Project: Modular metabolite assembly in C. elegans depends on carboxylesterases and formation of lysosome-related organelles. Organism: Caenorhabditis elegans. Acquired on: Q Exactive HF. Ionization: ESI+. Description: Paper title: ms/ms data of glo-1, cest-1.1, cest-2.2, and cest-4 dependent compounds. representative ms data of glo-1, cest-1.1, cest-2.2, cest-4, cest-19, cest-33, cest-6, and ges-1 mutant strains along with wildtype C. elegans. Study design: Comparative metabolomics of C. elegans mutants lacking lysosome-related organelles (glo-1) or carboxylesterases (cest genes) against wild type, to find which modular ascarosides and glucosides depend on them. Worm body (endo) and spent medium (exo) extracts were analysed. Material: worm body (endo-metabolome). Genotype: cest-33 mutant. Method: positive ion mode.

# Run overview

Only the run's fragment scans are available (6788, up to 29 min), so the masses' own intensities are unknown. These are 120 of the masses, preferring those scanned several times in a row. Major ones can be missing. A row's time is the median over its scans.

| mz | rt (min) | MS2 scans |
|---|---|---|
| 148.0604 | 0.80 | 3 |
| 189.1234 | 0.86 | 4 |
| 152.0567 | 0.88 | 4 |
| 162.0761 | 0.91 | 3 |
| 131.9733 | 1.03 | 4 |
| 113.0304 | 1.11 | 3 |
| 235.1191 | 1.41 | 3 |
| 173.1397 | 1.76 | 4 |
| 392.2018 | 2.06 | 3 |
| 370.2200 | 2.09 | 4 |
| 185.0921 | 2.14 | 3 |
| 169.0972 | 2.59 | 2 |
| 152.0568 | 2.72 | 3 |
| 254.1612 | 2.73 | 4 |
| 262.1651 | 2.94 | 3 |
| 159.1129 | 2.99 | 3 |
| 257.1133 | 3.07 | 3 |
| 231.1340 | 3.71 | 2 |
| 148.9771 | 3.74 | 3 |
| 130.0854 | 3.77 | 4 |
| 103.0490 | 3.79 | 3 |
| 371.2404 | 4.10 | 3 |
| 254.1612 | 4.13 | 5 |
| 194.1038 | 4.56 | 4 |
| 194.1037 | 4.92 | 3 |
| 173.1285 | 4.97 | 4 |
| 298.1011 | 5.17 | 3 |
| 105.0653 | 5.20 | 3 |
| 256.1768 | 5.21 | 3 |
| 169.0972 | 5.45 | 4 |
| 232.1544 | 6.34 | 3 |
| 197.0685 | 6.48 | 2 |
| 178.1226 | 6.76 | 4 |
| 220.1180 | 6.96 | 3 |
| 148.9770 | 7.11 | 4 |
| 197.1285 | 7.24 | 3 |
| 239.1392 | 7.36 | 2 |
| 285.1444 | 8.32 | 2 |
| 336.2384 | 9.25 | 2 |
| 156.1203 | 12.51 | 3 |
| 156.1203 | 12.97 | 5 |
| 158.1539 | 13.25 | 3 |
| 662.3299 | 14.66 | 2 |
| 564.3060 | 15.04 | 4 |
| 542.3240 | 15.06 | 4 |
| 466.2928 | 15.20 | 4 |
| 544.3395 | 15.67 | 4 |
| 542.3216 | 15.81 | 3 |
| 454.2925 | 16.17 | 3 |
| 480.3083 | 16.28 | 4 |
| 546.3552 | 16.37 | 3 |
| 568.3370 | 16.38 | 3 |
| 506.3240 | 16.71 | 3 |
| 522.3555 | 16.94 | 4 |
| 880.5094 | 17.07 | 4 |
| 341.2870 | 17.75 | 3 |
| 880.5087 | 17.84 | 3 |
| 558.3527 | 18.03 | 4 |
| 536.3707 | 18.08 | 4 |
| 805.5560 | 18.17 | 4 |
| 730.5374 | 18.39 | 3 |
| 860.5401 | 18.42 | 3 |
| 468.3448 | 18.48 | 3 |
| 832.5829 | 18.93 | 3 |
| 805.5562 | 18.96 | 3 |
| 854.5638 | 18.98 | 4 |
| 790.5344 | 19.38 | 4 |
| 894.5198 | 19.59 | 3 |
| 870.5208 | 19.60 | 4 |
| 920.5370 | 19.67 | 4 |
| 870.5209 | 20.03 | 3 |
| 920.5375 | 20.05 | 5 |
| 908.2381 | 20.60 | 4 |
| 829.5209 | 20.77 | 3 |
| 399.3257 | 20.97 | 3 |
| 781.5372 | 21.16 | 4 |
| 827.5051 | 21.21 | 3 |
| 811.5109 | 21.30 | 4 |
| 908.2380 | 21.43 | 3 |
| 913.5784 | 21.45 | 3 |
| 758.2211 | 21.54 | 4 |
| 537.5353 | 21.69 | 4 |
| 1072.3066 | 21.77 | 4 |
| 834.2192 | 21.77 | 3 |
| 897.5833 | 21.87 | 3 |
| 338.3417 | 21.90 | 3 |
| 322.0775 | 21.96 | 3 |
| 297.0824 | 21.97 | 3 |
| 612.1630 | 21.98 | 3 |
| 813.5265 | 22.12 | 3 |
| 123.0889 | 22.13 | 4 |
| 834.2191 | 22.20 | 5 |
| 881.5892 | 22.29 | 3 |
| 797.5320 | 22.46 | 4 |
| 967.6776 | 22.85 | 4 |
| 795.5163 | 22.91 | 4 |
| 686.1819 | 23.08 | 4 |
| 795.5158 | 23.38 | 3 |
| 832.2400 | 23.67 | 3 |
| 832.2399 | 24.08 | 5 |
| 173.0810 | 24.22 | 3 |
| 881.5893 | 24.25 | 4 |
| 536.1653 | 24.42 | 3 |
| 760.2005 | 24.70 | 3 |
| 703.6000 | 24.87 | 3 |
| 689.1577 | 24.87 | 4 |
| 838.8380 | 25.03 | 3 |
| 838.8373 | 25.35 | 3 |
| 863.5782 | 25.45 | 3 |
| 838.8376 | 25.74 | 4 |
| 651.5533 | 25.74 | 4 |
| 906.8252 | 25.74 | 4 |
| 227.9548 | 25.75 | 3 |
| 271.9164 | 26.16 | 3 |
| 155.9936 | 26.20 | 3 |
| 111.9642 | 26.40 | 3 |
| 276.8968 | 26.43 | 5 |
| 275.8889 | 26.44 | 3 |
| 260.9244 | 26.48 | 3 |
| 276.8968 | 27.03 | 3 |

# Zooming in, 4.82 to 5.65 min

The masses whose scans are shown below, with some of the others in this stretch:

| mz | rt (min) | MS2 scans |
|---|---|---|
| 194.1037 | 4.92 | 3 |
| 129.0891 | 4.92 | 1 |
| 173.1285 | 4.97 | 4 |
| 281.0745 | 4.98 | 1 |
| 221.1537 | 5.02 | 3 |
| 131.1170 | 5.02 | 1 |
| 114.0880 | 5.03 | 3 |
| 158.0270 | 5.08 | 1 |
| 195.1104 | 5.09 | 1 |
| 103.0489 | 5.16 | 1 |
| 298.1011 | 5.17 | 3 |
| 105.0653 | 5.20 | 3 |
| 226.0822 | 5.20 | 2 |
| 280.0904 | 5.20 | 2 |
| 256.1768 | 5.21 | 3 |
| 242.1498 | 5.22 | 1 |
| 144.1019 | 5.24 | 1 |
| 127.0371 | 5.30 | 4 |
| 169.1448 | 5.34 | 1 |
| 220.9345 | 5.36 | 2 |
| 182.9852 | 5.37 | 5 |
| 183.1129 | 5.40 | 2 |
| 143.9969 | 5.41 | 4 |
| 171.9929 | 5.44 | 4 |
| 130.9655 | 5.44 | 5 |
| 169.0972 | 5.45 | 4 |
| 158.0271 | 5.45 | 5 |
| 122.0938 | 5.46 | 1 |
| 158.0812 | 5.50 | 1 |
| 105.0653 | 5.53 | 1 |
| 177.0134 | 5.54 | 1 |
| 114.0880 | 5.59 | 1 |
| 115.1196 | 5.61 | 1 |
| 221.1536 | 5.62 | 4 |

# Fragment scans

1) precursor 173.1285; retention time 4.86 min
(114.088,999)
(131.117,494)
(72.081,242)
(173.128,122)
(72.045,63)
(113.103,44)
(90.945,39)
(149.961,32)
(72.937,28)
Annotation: Losses from the precursor: C2H2O to 131.117. Ion formula C8H17N2O2+; adduct and structure open. This scan alone may not settle the call. Much of the strong signal is not assigned to this ion.

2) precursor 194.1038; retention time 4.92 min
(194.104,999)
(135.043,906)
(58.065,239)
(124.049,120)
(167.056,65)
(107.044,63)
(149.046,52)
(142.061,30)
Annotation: Ion formula C8H12N5O+; adduct and structure open.

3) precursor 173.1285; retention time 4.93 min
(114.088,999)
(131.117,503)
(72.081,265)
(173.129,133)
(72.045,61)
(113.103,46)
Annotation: [M+H]+ of N-(4-acetamidobutyl)acetamide (C8H16N2O2); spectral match. CC(=O)NCCCCNC(C)=O

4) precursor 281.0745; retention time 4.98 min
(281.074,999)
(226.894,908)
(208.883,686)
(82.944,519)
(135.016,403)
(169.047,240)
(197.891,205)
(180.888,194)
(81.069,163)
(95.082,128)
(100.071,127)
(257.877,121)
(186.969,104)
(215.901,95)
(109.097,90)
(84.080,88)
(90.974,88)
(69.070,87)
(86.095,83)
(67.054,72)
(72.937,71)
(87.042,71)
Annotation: Losses from the precursor: C6H10O4 to 135.016. Small ions: 81.069 C6H9+. No formula scored well. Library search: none.

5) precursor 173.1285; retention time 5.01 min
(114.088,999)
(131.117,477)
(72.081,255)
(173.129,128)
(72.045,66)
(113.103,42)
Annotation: C8H16N2O2, seen as [M+H]+. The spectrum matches N-(4-acetamidobutyl)acetamide, CC(=O)NCCCCNC(C)=O (MSI level 2).

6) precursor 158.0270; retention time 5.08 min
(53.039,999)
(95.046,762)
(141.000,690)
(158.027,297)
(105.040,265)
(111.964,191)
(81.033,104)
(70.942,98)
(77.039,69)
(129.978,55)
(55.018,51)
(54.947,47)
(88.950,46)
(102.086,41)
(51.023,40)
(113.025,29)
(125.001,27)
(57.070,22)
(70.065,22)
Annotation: Ion formula C6H8NO2S+; adduct and structure open. Confidence 1.00. Likely class: Benzene and substituted derivatives.

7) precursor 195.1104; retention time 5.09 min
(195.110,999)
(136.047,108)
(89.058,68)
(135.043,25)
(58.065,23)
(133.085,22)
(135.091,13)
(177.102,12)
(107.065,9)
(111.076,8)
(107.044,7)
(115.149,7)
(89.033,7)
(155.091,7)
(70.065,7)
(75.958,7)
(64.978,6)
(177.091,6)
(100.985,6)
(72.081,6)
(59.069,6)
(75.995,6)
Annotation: Ion formula C8H16N2NaO2+; adduct and structure open. Another ion of the same compound would help confirm this.

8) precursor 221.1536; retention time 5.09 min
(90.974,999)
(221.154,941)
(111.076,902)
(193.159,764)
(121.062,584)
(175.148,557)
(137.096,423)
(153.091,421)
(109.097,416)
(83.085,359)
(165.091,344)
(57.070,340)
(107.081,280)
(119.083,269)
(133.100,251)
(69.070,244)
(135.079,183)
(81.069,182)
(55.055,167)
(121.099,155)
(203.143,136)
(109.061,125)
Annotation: Losses from the precursor: CH2O2 to 175.148, C4H8 to 165.091, C5H8 to 153.091. Tentative composition C14H21O2+. The call may need more than this one scan.

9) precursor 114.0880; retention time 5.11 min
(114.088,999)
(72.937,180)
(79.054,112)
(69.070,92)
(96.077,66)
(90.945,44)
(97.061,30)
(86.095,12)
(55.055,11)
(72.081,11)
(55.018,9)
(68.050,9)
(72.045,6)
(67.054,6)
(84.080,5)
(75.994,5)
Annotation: Losses from the precursor: NH3 to 97.061, H2O to 96.077. No formula scored well. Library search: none.

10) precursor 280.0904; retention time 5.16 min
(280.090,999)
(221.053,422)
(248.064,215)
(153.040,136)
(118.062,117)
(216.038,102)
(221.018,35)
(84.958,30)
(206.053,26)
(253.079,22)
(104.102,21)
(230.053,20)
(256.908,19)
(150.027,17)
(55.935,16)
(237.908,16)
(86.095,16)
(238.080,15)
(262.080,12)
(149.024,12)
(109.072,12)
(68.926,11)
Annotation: Tentative composition C8H20NNaO6P+. Confidence 0.62.
Possible structures for C8H20NO6P [M+Na]+ (probability):
- Glycero-3-phosphocholine, C[N+](C)(C)CCOP(=O)([O-])OCC(O)CO, p=18%
- beta-glycerylphosphocholine, C[N+](C)(C)CCOP(=O)([O-])OC(CO)CO, p=4%
- none of these, p=78%

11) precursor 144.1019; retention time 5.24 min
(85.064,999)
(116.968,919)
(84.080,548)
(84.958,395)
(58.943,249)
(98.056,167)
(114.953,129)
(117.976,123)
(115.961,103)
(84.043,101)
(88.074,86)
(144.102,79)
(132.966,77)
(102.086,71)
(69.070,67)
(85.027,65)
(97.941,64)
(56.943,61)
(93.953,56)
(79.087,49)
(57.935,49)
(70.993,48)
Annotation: Losses from the precursor: C2H4O2 to 84.080. Ion formula C7H14NO2+; adduct and structure open. Much of the strong signal is not assigned to this ion.

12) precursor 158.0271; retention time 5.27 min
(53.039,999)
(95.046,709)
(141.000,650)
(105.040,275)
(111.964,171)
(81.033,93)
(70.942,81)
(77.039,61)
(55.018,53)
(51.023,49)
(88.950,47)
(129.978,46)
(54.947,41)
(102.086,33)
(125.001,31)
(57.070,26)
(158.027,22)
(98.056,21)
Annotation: Ion formula C6H8NO2S+; adduct and structure open. Confidence 1.00. Likely class: Benzene and substituted derivatives.

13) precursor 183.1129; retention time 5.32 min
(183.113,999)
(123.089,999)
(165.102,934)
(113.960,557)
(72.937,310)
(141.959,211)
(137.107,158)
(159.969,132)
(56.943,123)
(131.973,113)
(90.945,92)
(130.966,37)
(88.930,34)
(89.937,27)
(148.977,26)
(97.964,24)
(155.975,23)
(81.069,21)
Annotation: Losses from the precursor: H2O to 165.102, CH2O2 to 137.107. Tentative composition C9H15N2O2+. Much of the strong signal is not assigned to this ion.

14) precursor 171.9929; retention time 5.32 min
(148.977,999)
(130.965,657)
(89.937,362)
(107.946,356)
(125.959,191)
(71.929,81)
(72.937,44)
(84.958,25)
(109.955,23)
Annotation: Reads as inorganic or metal-containing ion. Confidence 0.80.

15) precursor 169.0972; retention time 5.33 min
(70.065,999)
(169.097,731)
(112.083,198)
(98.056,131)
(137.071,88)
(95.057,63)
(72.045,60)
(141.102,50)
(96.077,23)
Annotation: Ion formula C8H13N2O2+; adduct and structure open. Possibly formed in the source. Confidence 0.96.

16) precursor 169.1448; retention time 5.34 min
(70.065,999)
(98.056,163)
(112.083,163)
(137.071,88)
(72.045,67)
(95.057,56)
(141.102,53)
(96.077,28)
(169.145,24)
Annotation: Tentative composition C8H17N4+. Confidence 0.73.

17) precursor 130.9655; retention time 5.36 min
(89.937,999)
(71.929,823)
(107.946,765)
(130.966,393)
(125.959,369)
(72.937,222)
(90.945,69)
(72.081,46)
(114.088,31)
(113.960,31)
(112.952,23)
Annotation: Reads as inorganic or metal-containing ion. Confidence 0.80.

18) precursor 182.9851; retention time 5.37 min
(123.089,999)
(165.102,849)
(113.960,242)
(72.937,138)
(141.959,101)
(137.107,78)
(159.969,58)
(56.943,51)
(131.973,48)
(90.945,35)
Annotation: Reads as inorganic or metal-containing ion. This scan alone may not settle the call. Confidence 0.78.

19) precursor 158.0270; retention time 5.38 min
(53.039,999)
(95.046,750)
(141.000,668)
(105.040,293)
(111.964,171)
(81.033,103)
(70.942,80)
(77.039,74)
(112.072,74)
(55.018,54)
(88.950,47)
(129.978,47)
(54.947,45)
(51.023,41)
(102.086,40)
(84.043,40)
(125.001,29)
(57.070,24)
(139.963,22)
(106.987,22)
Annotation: Losses from the precursor: NH3 to 141.000. Ion formula C6H8NO2S+; adduct and structure open. Confidence 0.98. Likely class: Benzene and substituted derivatives. This scan alone may not settle the call.

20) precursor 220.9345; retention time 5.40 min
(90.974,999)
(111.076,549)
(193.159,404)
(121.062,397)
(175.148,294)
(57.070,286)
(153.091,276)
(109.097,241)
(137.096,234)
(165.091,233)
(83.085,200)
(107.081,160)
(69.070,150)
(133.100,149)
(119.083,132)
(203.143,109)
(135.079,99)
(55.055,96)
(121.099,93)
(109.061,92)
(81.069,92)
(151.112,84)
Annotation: No formula scored well. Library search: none.

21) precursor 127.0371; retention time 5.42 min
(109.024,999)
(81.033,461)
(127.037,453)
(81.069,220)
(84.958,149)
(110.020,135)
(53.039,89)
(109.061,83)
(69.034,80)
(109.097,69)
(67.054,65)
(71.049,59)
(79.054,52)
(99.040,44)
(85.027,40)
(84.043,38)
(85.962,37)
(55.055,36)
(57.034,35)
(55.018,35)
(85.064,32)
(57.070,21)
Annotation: Small ions: 81.033 C5H5O+. No formula scored well. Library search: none.

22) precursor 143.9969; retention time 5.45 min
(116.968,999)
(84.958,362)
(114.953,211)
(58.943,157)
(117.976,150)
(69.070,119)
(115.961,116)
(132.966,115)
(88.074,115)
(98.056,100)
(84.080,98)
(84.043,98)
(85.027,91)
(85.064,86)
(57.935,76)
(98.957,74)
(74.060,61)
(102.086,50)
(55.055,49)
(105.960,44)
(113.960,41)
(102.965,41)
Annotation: Reads as inorganic or metal-containing ion. This scan alone may not settle the call. Confidence 0.78.

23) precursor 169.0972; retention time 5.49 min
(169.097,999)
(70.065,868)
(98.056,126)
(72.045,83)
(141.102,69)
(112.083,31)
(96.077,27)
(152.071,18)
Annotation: Ion formula C8H13N2O2+; adduct and structure open. Possibly formed in the source. Confidence 0.93.

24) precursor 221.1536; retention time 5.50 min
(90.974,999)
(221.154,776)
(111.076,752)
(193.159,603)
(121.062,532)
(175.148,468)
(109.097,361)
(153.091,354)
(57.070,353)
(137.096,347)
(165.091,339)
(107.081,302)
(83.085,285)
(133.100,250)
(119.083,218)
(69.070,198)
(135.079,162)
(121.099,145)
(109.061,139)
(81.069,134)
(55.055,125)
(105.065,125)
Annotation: Losses from the precursor: C4H8 to 165.091, C5H8 to 153.091. Tentative composition C14H21O2+. The call may need more than this one scan.

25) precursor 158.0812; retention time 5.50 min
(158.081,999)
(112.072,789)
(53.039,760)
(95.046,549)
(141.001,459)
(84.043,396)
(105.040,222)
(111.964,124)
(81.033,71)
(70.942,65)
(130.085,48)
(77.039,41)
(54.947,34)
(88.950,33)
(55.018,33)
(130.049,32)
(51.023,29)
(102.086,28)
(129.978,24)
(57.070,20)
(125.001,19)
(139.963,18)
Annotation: Tentative composition C7H12NO3+. The call may need more than this one scan.

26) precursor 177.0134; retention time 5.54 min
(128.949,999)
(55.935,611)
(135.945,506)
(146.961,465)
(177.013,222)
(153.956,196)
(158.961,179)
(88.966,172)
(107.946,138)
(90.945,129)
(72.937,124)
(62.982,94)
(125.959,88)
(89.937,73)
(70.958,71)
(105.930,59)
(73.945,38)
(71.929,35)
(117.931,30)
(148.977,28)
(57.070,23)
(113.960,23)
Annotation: Reads as inorganic or metal-containing ion. Confidence 0.80.

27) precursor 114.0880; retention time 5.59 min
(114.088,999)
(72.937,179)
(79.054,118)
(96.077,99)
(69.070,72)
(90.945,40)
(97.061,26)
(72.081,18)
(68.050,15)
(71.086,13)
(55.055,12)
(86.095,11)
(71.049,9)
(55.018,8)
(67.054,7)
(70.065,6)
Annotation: Losses from the precursor: NH3 to 97.061, H2O to 96.077. No formula scored well. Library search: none.

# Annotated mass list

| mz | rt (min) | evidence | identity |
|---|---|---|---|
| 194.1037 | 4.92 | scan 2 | probably C8H12N5O+ |
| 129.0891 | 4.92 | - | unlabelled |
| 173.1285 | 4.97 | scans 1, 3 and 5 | putatively N-(4-acetamidobutyl)acetamide, C8H16N2O2 [M+H]+ |
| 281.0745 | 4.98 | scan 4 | unlabelled |
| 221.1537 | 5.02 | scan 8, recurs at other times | tentatively C14H21O2+ (perhaps background, or a peak's tail) |
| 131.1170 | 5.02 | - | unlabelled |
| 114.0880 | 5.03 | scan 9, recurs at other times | unlabelled (perhaps background, or a peak's tail) |
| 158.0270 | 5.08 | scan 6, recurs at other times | C6H8NO2S+ (perhaps background, or a peak's tail) |
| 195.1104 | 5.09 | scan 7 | probably C8H16N2NaO2+ |
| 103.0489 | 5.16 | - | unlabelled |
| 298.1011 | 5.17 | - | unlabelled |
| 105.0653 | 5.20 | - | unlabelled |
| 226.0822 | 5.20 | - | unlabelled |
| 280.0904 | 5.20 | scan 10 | tentatively C8H20NNaO6P+ |
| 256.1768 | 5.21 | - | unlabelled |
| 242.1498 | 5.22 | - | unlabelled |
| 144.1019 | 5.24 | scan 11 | probably C7H14NO2+ (the spectrum may be mixed) |
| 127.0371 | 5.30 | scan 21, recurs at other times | unlabelled (perhaps background, or a peak's tail) |
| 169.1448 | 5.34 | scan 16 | tentatively C8H17N4+ |
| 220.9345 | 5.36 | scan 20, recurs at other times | unlabelled (perhaps background, or a peak's tail) |
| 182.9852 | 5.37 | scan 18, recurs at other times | probably an inorganic or metal-containing ion (perhaps background, or a peak's tail) |
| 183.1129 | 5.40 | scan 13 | tentatively C9H15N2O2+ (the spectrum may be mixed) |
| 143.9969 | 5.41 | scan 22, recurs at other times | probably an inorganic or metal-containing ion (perhaps background, or a peak's tail) |
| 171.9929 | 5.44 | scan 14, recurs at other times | probably an inorganic or metal-containing ion (perhaps background, or a peak's tail) |
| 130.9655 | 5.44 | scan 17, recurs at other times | probably an inorganic or metal-containing ion (perhaps background, or a peak's tail) |
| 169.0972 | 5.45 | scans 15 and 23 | probably C8H13N2O2+ |
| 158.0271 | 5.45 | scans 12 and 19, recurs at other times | C6H8NO2S+ (perhaps background, or a peak's tail) |
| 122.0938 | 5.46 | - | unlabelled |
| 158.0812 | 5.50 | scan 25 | tentatively C7H12NO3+ |
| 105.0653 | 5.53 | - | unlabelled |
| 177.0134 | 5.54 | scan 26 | probably an inorganic or metal-containing ion |
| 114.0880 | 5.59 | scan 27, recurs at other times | unlabelled (perhaps background, or a peak's tail) |
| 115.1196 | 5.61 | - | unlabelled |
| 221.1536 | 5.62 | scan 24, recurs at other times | tentatively C14H21O2+ (perhaps background, or a peak's tail) |